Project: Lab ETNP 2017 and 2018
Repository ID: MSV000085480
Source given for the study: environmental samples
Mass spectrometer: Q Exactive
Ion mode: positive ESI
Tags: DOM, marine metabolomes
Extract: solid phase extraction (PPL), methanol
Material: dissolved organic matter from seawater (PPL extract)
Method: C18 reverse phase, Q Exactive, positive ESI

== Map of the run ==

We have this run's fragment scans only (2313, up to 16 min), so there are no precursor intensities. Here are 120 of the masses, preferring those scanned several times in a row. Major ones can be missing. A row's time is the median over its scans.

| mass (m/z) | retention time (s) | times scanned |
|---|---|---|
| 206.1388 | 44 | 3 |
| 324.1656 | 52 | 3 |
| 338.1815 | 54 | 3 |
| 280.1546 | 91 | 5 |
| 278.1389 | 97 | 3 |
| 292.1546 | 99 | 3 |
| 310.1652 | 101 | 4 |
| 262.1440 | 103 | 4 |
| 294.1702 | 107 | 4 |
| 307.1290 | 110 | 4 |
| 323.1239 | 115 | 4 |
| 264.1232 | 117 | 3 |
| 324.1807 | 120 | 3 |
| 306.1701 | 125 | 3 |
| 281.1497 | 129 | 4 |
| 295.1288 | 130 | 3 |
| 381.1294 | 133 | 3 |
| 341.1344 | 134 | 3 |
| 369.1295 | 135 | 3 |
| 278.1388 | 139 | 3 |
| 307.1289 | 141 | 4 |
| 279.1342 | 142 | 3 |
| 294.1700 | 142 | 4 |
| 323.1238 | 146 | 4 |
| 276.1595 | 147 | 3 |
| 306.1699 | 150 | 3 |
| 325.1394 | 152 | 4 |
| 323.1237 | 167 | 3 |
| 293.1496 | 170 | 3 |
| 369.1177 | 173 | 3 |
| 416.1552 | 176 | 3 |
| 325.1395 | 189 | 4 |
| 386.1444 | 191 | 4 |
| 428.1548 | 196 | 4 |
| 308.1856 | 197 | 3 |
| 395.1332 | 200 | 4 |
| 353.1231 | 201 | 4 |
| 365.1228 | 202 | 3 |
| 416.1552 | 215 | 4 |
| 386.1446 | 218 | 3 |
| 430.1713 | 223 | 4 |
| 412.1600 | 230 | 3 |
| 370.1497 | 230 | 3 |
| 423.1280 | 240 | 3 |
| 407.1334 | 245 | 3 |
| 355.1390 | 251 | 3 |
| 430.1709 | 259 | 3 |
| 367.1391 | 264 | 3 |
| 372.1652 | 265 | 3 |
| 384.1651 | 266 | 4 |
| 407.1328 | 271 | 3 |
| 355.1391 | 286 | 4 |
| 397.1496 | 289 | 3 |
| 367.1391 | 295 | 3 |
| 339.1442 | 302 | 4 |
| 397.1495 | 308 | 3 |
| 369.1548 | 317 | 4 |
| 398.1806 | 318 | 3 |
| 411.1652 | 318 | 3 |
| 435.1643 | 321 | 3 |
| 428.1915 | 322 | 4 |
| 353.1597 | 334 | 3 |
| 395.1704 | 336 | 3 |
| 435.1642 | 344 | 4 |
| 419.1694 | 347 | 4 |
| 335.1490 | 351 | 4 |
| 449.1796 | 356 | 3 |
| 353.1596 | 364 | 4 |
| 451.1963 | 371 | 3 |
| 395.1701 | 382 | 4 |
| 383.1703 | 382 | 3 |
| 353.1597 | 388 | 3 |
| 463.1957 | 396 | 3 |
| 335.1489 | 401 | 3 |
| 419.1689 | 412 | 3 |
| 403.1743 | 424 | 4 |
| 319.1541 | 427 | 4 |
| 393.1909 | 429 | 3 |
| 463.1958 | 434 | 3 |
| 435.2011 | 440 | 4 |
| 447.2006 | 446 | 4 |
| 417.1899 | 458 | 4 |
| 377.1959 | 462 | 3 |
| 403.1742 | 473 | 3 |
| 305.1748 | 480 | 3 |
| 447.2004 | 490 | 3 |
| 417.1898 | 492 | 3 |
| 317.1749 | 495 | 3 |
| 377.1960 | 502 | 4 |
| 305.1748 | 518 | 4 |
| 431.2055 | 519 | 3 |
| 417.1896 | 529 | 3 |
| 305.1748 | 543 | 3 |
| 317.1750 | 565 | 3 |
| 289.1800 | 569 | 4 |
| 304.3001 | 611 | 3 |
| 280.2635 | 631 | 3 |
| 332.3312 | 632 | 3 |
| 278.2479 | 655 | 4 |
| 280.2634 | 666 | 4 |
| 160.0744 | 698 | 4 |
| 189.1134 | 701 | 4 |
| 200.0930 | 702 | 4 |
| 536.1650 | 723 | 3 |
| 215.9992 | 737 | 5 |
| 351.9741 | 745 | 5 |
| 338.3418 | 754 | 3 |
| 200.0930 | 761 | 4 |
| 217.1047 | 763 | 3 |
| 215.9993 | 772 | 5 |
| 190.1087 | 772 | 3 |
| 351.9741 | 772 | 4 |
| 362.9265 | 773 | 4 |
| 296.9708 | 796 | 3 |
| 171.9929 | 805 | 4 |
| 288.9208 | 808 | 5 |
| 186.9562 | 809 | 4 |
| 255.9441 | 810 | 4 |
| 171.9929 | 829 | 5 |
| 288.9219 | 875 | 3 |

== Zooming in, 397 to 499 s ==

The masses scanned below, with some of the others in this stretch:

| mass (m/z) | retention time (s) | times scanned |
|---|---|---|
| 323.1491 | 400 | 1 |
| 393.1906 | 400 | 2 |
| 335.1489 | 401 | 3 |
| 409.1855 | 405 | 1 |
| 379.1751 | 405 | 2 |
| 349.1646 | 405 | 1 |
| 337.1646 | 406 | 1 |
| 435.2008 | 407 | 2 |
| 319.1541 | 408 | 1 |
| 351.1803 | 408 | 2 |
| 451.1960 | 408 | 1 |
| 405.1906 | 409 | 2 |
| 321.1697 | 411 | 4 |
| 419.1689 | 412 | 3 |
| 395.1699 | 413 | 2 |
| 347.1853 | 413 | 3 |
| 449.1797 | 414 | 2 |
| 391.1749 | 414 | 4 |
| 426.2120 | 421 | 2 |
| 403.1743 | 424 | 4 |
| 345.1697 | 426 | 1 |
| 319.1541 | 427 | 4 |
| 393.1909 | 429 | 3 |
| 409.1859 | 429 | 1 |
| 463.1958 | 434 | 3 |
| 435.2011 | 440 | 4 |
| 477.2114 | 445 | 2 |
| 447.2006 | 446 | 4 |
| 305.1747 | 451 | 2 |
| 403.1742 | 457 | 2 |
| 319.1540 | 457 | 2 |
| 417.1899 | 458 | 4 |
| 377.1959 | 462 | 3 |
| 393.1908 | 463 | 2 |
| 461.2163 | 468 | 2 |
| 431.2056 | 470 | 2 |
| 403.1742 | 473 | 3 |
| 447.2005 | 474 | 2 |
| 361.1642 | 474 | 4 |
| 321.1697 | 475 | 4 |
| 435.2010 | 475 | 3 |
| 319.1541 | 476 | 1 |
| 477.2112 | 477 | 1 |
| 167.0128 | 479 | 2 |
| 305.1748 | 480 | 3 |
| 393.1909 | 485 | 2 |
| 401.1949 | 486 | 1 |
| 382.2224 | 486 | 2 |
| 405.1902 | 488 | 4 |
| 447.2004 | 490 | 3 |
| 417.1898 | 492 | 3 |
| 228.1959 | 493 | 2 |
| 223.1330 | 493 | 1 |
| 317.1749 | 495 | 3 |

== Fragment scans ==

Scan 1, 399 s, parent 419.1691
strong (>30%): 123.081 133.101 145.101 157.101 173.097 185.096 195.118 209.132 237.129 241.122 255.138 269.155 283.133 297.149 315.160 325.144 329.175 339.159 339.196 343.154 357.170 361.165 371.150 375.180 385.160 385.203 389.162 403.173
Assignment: Likely calcium adduct ion: CaC16H31N2O8+.

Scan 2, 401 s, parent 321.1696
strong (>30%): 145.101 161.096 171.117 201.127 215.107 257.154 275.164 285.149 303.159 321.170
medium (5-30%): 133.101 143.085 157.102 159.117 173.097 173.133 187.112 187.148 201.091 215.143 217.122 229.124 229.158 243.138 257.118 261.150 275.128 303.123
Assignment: C18H25O5+; most likely C18H24O5 as [M+H]+. No structure assigned.
Peak formulas, by exact mass: 133.101 C10H13+; 143.085 C11H11+; 145.101 C11H13+; 159.117 C12H15+; 161.096 C11H13O+; 171.117 C13H15+; 173.133 C13H17+; 187.112 C13H15O+; 187.148 C14H19+; 201.091 C13H13O2+; 201.127 C14H17O+; 215.107 C14H15O2+; 215.143 C15H19O+; 217.122 C14H17O2+; 229.158 C16H21O+; 243.138 C16H19O2+; 257.118 C16H17O3+; 257.154 C17H21O2+; 261.150 C16H21O3+; 275.128 C16H19O4+; 275.164 C17H23O3+; 285.149 C18H21O3+; 303.159 C18H23O4+; 321.170 C18H25O5+ precursor

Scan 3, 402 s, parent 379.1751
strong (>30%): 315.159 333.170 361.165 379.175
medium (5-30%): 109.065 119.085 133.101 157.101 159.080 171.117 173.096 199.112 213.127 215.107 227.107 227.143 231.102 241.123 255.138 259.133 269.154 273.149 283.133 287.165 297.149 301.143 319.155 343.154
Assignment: C20H27O7+; most likely C20H26O7 as [M+H]+. No structure assigned.
Peak formulas, by exact mass: 109.065 C7H9O+; 119.085 C9H11+; 133.101 C10H13+; 159.080 C11H11O+; 171.117 C13H15+; 199.112 C14H15O+; 213.127 C15H17O+; 215.107 C14H15O2+; 227.107 C15H15O2+; 227.143 C16H19O+; 231.102 C14H15O3+; 241.123 C16H17O2+; 255.138 C17H19O2+; 259.133 C16H19O3+; 269.154 C18H21O2+; 273.149 C17H21O3+; 283.133 C18H19O3+; 287.165 C18H23O3+; 297.149 C19H21O3+; 301.143 C18H21O4+; 315.159 C19H23O4+; 319.155 C18H23O5+; 333.170 C19H25O5+; 343.154 C20H23O5+; 361.165 C20H25O6+; 379.175 C20H27O7+ precursor

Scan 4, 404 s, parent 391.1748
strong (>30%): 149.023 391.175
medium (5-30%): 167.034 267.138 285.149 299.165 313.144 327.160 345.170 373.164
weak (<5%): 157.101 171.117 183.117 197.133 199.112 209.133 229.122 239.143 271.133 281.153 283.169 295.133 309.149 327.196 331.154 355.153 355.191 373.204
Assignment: The ion is C21H27O7+.
Peak formulas, by exact mass: 149.023 C8H5O3+; 167.034 C8H7O4+; 197.133 C15H17+; 267.138 C18H19O2+; 281.153 C19H21O2+; 285.149 C18H21O3+; 295.133 C19H19O3+; 299.165 C19H23O3+; 309.149 C20H21O3+; 313.144 C19H21O4+; 327.160 C20H23O4+; 331.154 C19H23O5+; 345.170 C20H25O5+; 373.164 C21H25O6+; 391.175 C21H27O7+ precursor

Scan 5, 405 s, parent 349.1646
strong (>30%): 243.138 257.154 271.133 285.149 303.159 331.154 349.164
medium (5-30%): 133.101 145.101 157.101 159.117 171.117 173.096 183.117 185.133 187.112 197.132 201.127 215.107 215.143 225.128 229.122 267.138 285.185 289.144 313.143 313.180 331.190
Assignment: The ion is C19H25O6+.
Peak formulas, by exact mass: 133.101 C10H13+; 145.101 C11H13+; 159.117 C12H15+; 171.117 C13H15+; 183.117 C14H15+; 185.133 C14H17+; 187.112 C13H15O+; 197.132 C15H17+; 201.127 C14H17O+; 215.107 C14H15O2+; 215.143 C15H19O+; 225.128 C16H17O+; 229.122 C15H17O2+; 243.138 C16H19O2+; 257.154 C17H21O2+; 267.138 C18H19O2+; 271.133 C17H19O3+; 285.149 C18H21O3+; 289.144 C17H21O4+; 303.159 C18H23O4+; 313.143 C19H21O4+; 331.154 C19H23O5+; 349.164 C19H25O6+ precursor

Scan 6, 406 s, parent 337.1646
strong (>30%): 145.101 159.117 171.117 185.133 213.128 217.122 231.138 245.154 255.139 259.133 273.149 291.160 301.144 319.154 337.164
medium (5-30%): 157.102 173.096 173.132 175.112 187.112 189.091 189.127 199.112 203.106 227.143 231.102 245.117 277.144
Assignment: C18H25O6+; most likely C18H24O6 as [M+H]+. No structure assigned.
Peak formulas, by exact mass: 145.101 C11H13+; 159.117 C12H15+; 171.117 C13H15+; 173.132 C13H17+; 175.112 C12H15O+; 185.133 C14H17+; 187.112 C13H15O+; 189.091 C12H13O2+; 189.127 C13H17O+; 199.112 C14H15O+; 203.106 C13H15O2+; 213.128 C15H17O+; 217.122 C14H17O2+; 227.143 C16H19O+; 231.102 C14H15O3+; 231.138 C15H19O2+; 245.117 C15H17O3+; 245.154 C16H21O2+; 255.139 C17H19O2+; 259.133 C16H19O3+; 273.149 C17H21O3+; 277.144 C16H21O4+; 291.160 C17H23O4+; 301.144 C18H21O4+; 319.154 C18H23O5+; 337.164 C18H25O6+ precursor

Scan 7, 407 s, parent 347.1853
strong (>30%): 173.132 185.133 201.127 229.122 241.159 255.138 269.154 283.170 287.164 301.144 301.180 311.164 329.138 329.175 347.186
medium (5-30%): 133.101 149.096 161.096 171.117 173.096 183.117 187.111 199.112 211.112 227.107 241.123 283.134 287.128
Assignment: The ion is C20H27O5+.
Peak formulas, by exact mass: 133.101 C10H13+; 149.096 C10H13O+; 161.096 C11H13O+; 171.117 C13H15+; 173.132 C13H17+; 183.117 C14H15+; 185.133 C14H17+; 187.111 C13H15O+; 199.112 C14H15O+; 201.127 C14H17O+; 211.112 C15H15O+; 227.107 C15H15O2+; 229.122 C15H17O2+; 241.123 C16H17O2+; 241.159 C17H21O+; 255.138 C17H19O2+; 269.154 C18H21O2+; 283.134 C18H19O3+; 283.170 C19H23O2+; 287.128 C17H19O4+; 287.164 C18H23O3+; 301.144 C18H21O4+; 301.180 C19H25O3+; 311.164 C20H23O3+; 329.175 C20H25O4+; 347.186 C20H27O5+ precursor

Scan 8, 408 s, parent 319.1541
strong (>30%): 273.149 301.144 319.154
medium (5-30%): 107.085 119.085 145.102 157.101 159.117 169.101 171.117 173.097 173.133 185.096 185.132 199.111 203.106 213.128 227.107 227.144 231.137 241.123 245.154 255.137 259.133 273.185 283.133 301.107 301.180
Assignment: The ion is C18H23O5+.
Peak formulas, by exact mass: 107.085 C8H11+; 119.085 C9H11+; 145.102 C11H13+; 159.117 C12H15+; 169.101 C13H13+; 171.117 C13H15+; 173.133 C13H17+; 185.096 C13H13O+; 185.132 C14H17+; 199.111 C14H15O+; 203.106 C13H15O2+; 213.128 C15H17O+; 227.107 C15H15O2+; 227.144 C16H19O+; 231.137 C15H19O2+; 241.123 C16H17O2+; 245.154 C16H21O2+; 255.137 C17H19O2+; 259.133 C16H19O3+; 273.149 C17H21O3+; 283.133 C18H19O3+; 301.144 C18H21O4+; 319.154 C18H23O5+ precursor

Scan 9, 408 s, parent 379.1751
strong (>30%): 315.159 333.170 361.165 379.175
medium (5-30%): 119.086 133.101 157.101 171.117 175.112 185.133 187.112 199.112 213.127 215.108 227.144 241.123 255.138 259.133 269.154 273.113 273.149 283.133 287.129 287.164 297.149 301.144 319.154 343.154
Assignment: C20H27O7+; most likely C20H26O7 as [M+H]+. No structure assigned.
Peak formulas, by exact mass: 119.086 C9H11+; 133.101 C10H13+; 171.117 C13H15+; 175.112 C12H15O+; 185.133 C14H17+; 187.112 C13H15O+; 199.112 C14H15O+; 213.127 C15H17O+; 215.108 C14H15O2+; 227.144 C16H19O+; 241.123 C16H17O2+; 255.138 C17H19O2+; 259.133 C16H19O3+; 269.154 C18H21O2+; 273.113 C16H17O4+; 273.149 C17H21O3+; 283.133 C18H19O3+; 287.129 C17H19O4+; 287.164 C18H23O3+; 297.149 C19H21O3+; 301.144 C18H21O4+; 315.159 C19H23O4+; 319.154 C18H23O5+; 333.170 C19H25O5+; 343.154 C20H23O5+; 361.165 C20H25O6+; 379.175 C20H27O7+ precursor

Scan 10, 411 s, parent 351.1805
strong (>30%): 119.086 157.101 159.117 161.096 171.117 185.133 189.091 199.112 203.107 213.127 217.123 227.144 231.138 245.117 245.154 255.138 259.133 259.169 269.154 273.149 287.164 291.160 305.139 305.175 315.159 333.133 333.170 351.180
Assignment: C19H27O6+; most likely C19H26O6 as [M+H]+. No structure assigned.
Peak formulas, by exact mass: 119.086 C9H11+; 159.117 C12H15+; 161.096 C11H13O+; 171.117 C13H15+; 185.133 C14H17+; 189.091 C12H13O2+; 199.112 C14H15O+; 203.107 C13H15O2+; 213.127 C15H17O+; 217.123 C14H17O2+; 227.144 C16H19O+; 231.138 C15H19O2+; 245.117 C15H17O3+; 245.154 C16H21O2+; 255.138 C17H19O2+; 259.133 C16H19O3+; 259.169 C17H23O2+; 269.154 C18H21O2+; 273.149 C17H21O3+; 287.164 C18H23O3+; 291.160 C17H23O4+; 305.139 C17H21O5+; 305.175 C18H25O4+; 315.159 C19H23O4+; 333.170 C19H25O5+; 351.180 C19H27O6+ precursor

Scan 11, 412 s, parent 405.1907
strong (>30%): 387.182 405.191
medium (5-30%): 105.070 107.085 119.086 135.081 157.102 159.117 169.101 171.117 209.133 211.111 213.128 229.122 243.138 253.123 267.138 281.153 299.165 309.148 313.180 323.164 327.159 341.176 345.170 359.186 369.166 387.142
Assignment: C22H29O7+; most likely C22H28O7 as [M+H]+. No structure assigned. Class: Prenol lipids.
Peak formulas, by exact mass: 105.070 C8H9+; 107.085 C8H11+; 119.086 C9H11+; 135.081 C9H11O+; 159.117 C12H15+; 169.101 C13H13+; 171.117 C13H15+; 209.133 C16H17+; 211.111 C15H15O+; 213.128 C15H17O+; 229.122 C15H17O2+; 243.138 C16H19O2+; 253.123 C17H17O2+; 267.138 C18H19O2+; 281.153 C19H21O2+; 299.165 C19H23O3+; 309.148 C20H21O3+; 313.180 C20H25O3+; 323.164 C21H23O3+; 327.159 C20H23O4+; 341.176 C21H25O4+; 345.170 C20H25O5+; 359.186 C21H27O5+; 387.182 C22H27O6+; 405.191 C22H29O7+ precursor

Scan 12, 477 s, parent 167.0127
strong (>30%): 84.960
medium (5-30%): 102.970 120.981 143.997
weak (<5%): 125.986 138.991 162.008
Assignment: Reads as inorganic or metal-containing ion.

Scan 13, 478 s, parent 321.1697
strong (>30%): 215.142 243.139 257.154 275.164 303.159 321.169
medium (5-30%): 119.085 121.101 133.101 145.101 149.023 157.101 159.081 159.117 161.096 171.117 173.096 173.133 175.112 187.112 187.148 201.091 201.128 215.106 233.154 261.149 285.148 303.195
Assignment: C18H25O5+; most likely C18H24O5 as [M+H]+. No structure assigned.
Peak formulas, by exact mass: 119.085 C9H11+; 121.101 C9H13+; 133.101 C10H13+; 145.101 C11H13+; 149.023 C8H5O3+; 159.081 C11H11O+; 159.117 C12H15+; 161.096 C11H13O+; 171.117 C13H15+; 173.133 C13H17+; 175.112 C12H15O+; 187.112 C13H15O+; 187.148 C14H19+; 201.091 C13H13O2+; 201.128 C14H17O+; 215.106 C14H15O2+; 215.142 C15H19O+; 233.154 C15H21O2+; 243.139 C16H19O2+; 257.154 C17H21O2+; 261.149 C16H21O3+; 275.164 C17H23O3+; 285.148 C18H21O3+; 303.159 C18H23O4+; 321.169 C18H25O5+ precursor

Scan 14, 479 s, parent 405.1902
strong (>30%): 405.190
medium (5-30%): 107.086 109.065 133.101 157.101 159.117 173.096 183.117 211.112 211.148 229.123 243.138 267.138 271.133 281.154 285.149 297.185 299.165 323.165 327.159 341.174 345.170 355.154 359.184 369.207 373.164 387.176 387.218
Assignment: C22H29O7+; most likely C22H28O7 as [M+H]+. No structure assigned.
Peak formulas, by exact mass: 107.086 C8H11+; 109.065 C7H9O+; 133.101 C10H13+; 159.117 C12H15+; 183.117 C14H15+; 211.112 C15H15O+; 211.148 C16H19+; 229.123 C15H17O2+; 243.138 C16H19O2+; 267.138 C18H19O2+; 271.133 C17H19O3+; 281.154 C19H21O2+; 285.149 C18H21O3+; 297.185 C20H25O2+; 299.165 C19H23O3+; 323.165 C21H23O3+; 327.159 C20H23O4+; 341.174 C21H25O4+; 345.170 C20H25O5+; 355.154 C21H23O5+; 405.190 C22H29O7+ precursor

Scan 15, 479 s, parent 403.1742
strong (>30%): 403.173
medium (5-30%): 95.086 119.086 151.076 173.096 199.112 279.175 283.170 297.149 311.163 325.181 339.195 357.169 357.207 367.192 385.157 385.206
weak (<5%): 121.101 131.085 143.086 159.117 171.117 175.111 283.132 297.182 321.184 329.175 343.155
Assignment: Best ion formula, uncertain: C22H27O7+. This scan alone may not settle the call.
Peak formulas, by exact mass: 95.086 C7H11+; 119.086 C9H11+; 121.101 C9H13+; 131.085 C10H11+; 143.086 C11H11+; 151.076 C9H11O2+; 159.117 C12H15+; 171.117 C13H15+; 175.111 C12H15O+; 199.112 C14H15O+; 279.175 C20H23O+; 283.170 C19H23O2+; 297.149 C19H21O3+; 325.181 C21H25O3+; 329.175 C20H25O4+; 343.155 C20H23O5+; 357.169 C21H25O5+; 403.173 C22H27O7+ precursor

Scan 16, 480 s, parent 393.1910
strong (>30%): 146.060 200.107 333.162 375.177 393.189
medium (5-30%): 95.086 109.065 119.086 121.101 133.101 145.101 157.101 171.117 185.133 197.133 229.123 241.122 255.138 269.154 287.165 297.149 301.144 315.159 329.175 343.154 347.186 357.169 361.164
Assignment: Best ion formula, uncertain: C21H29O7+.
Peak formulas, by exact mass: 95.086 C7H11+; 109.065 C7H9O+; 119.086 C9H11+; 121.101 C9H13+; 133.101 C10H13+; 145.101 C11H13+; 171.117 C13H15+; 185.133 C14H17+; 197.133 C15H17+; 229.123 C15H17O2+; 241.122 C16H17O2+; 255.138 C17H19O2+; 269.154 C18H21O2+; 287.165 C18H23O3+; 297.149 C19H21O3+; 301.144 C18H21O4+; 315.159 C19H23O4+; 329.175 C20H25O4+; 343.154 C20H23O5+; 347.186 C20H27O5+; 357.169 C21H25O5+; 361.164 C20H25O6+; 393.189 C21H29O7+ precursor
Candidates for C21H28O7 [M+H]+, with the chance of each: Nothospondin, COC1=C(C)C2CC(=O)OC3CC4C(C)C(O)C(O)C(=O)C4(C)C(C1=O)C32C (0.06); COC1=C(C)C2CC(=O)OC3C(O)C4C(C)CC(O)C(=O)C4(C)C(C1=O)C23C (0.06); something else (0.88)

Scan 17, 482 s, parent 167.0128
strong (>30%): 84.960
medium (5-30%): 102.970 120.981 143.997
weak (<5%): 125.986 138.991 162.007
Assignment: Reads as inorganic or metal-containing ion.

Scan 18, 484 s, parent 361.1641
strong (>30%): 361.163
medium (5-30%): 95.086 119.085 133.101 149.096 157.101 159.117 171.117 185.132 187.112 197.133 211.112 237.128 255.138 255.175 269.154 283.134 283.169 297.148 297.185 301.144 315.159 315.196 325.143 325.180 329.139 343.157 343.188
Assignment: The ion is C20H25O6+.
Peak formulas, by exact mass: 95.086 C7H11+; 119.085 C9H11+; 133.101 C10H13+; 149.096 C10H13O+; 159.117 C12H15+; 171.117 C13H15+; 185.132 C14H17+; 187.112 C13H15O+; 197.133 C15H17+; 211.112 C15H15O+; 237.128 C17H17O+; 255.138 C17H19O2+; 255.175 C18H23O+; 269.154 C18H21O2+; 283.134 C18H19O3+; 283.169 C19H23O2+; 297.148 C19H21O3+; 301.144 C18H21O4+; 315.159 C19H23O4+; 325.143 C20H21O4+; 329.139 C19H21O5+; 361.163 C20H25O6+ precursor

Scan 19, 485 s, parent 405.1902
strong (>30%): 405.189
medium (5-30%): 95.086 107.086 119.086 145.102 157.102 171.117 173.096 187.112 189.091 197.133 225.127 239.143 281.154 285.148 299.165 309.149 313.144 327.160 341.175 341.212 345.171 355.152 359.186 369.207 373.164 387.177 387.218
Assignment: C22H29O7+; most likely C22H28O7 as [M+H]+. No structure assigned. Class: Prenol lipids.
Peak formulas, by exact mass: 95.086 C7H11+; 107.086 C8H11+; 119.086 C9H11+; 145.102 C11H13+; 171.117 C13H15+; 187.112 C13H15O+; 189.091 C12H13O2+; 197.133 C15H17+; 225.127 C16H17O+; 239.143 C17H19O+; 281.154 C19H21O2+; 285.148 C18H21O3+; 299.165 C19H23O3+; 309.149 C20H21O3+; 313.144 C19H21O4+; 327.160 C20H23O4+; 341.175 C21H25O4+; 345.171 C20H25O5+; 359.186 C21H27O5+; 373.164 C21H25O6+; 405.189 C22H29O7+ precursor

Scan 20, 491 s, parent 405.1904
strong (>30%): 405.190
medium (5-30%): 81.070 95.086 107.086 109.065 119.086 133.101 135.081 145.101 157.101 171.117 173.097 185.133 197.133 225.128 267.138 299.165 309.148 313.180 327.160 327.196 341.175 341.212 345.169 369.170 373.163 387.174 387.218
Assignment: C22H29O7+; most likely C22H28O7 as [M+H]+. No structure assigned.
Peak formulas, by exact mass: 81.070 C6H9+; 95.086 C7H11+; 107.086 C8H11+; 109.065 C7H9O+; 119.086 C9H11+; 133.101 C10H13+; 135.081 C9H11O+; 145.101 C11H13+; 171.117 C13H15+; 185.133 C14H17+; 197.133 C15H17+; 225.128 C16H17O+; 267.138 C18H19O2+; 299.165 C19H23O3+; 309.148 C20H21O3+; 313.180 C20H25O3+; 327.160 C20H23O4+; 327.196 C21H27O3+; 341.175 C21H25O4+; 345.169 C20H25O5+; 369.170 C22H25O5+; 405.190 C22H29O7+ precursor

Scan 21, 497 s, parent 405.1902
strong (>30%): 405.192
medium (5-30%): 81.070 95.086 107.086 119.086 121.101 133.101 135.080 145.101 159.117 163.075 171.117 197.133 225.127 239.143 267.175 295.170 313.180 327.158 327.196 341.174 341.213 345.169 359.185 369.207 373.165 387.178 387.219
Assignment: C22H29O7+; most likely C22H28O7 as [M+H]+. No structure assigned.
Peak formulas, by exact mass: 81.070 C6H9+; 95.086 C7H11+; 107.086 C8H11+; 119.086 C9H11+; 121.101 C9H13+; 133.101 C10H13+; 135.080 C9H11O+; 145.101 C11H13+; 159.117 C12H15+; 163.075 C10H11O2+; 171.117 C13H15+; 197.133 C15H17+; 225.127 C16H17O+; 239.143 C17H19O+; 267.175 C19H23O+; 295.170 C20H23O2+; 313.180 C20H25O3+; 327.196 C21H27O3+; 345.169 C20H25O5+; 359.185 C21H27O5+; 373.165 C21H25O6+; 405.192 C22H29O7+ precursor
Candidates for C22H28O7 [M+H]+, with the chance of each: COC(=O)C1CC(OC)C(=O)C2C1(C)CCC1C(=O)OC(c3ccoc3)CC12C (0.30); COC(=O)C1C2C3(C=CC(OC)C2(C)C(=O)O3)C2CCC3(OC)CC12CC31CO1 (0.05); C#COC=C(C)C1CC2(C)C(CCC3(C)C(C(=O)OC)CC(O)C(=O)C32)C(=O)O1 (0.03); something else (0.62)

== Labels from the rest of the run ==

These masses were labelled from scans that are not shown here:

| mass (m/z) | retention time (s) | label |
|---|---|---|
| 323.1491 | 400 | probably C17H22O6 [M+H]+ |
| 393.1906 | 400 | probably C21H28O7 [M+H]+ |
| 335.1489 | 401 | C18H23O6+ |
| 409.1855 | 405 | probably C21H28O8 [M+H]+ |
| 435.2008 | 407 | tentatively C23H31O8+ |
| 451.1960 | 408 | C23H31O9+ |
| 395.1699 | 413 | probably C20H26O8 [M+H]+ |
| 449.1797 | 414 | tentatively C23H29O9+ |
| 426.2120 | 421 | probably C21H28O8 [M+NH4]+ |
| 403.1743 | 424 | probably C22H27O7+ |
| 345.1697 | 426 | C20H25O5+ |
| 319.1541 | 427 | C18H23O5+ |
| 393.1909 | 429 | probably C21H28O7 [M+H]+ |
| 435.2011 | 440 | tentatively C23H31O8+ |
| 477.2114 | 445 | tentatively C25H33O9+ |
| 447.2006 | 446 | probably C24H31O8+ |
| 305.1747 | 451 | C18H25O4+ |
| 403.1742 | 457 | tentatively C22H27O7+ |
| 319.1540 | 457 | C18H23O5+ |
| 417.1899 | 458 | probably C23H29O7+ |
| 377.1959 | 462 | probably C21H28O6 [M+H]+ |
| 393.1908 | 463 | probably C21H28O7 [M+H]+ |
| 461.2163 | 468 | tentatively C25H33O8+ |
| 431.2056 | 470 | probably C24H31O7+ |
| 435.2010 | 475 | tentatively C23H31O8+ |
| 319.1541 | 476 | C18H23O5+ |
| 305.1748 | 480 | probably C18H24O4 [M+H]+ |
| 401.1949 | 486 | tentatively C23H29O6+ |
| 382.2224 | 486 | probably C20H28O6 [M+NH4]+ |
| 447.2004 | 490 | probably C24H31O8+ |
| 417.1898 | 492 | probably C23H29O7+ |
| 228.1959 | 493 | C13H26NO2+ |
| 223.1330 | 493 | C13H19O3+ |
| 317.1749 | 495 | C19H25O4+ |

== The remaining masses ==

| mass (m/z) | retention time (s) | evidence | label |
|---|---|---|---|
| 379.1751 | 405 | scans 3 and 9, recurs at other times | probably C20H26O7 [M+H]+ (perhaps background, or a peak's tail) |
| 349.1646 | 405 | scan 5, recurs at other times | C19H25O6+ (perhaps background, or a peak's tail) |
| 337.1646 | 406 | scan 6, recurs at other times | probably C18H24O6 [M+H]+ (perhaps background, or a peak's tail) |
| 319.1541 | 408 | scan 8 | C18H23O5+ |
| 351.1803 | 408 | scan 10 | probably C19H26O6 [M+H]+ |
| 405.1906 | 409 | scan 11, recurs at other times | probably C22H28O7 [M+H]+ (perhaps background, or a peak's tail) |
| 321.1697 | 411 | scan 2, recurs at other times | probably C18H24O5 [M+H]+ (perhaps background, or a peak's tail) |
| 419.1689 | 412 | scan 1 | probably a calcium adduct ion |
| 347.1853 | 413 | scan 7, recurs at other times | C20H27O5+ (perhaps background, or a peak's tail) |
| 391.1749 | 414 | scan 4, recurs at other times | C21H27O7+ (perhaps background, or a peak's tail) |
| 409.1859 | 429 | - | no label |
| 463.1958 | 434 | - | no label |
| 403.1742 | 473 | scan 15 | tentatively C22H27O7+ |
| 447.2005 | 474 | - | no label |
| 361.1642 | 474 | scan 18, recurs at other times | C20H25O6+ (perhaps background, or a peak's tail) |
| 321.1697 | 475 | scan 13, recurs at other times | probably C18H24O5 [M+H]+ (perhaps background, or a peak's tail) |
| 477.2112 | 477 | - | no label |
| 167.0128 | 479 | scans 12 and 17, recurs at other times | probably an inorganic or metal-containing ion (perhaps background, or a peak's tail) |
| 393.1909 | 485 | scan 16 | tentatively C21H29O7+ |
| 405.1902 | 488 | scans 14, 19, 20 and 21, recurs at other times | probably C22H28O7 [M+H]+ (perhaps background, or a peak's tail) |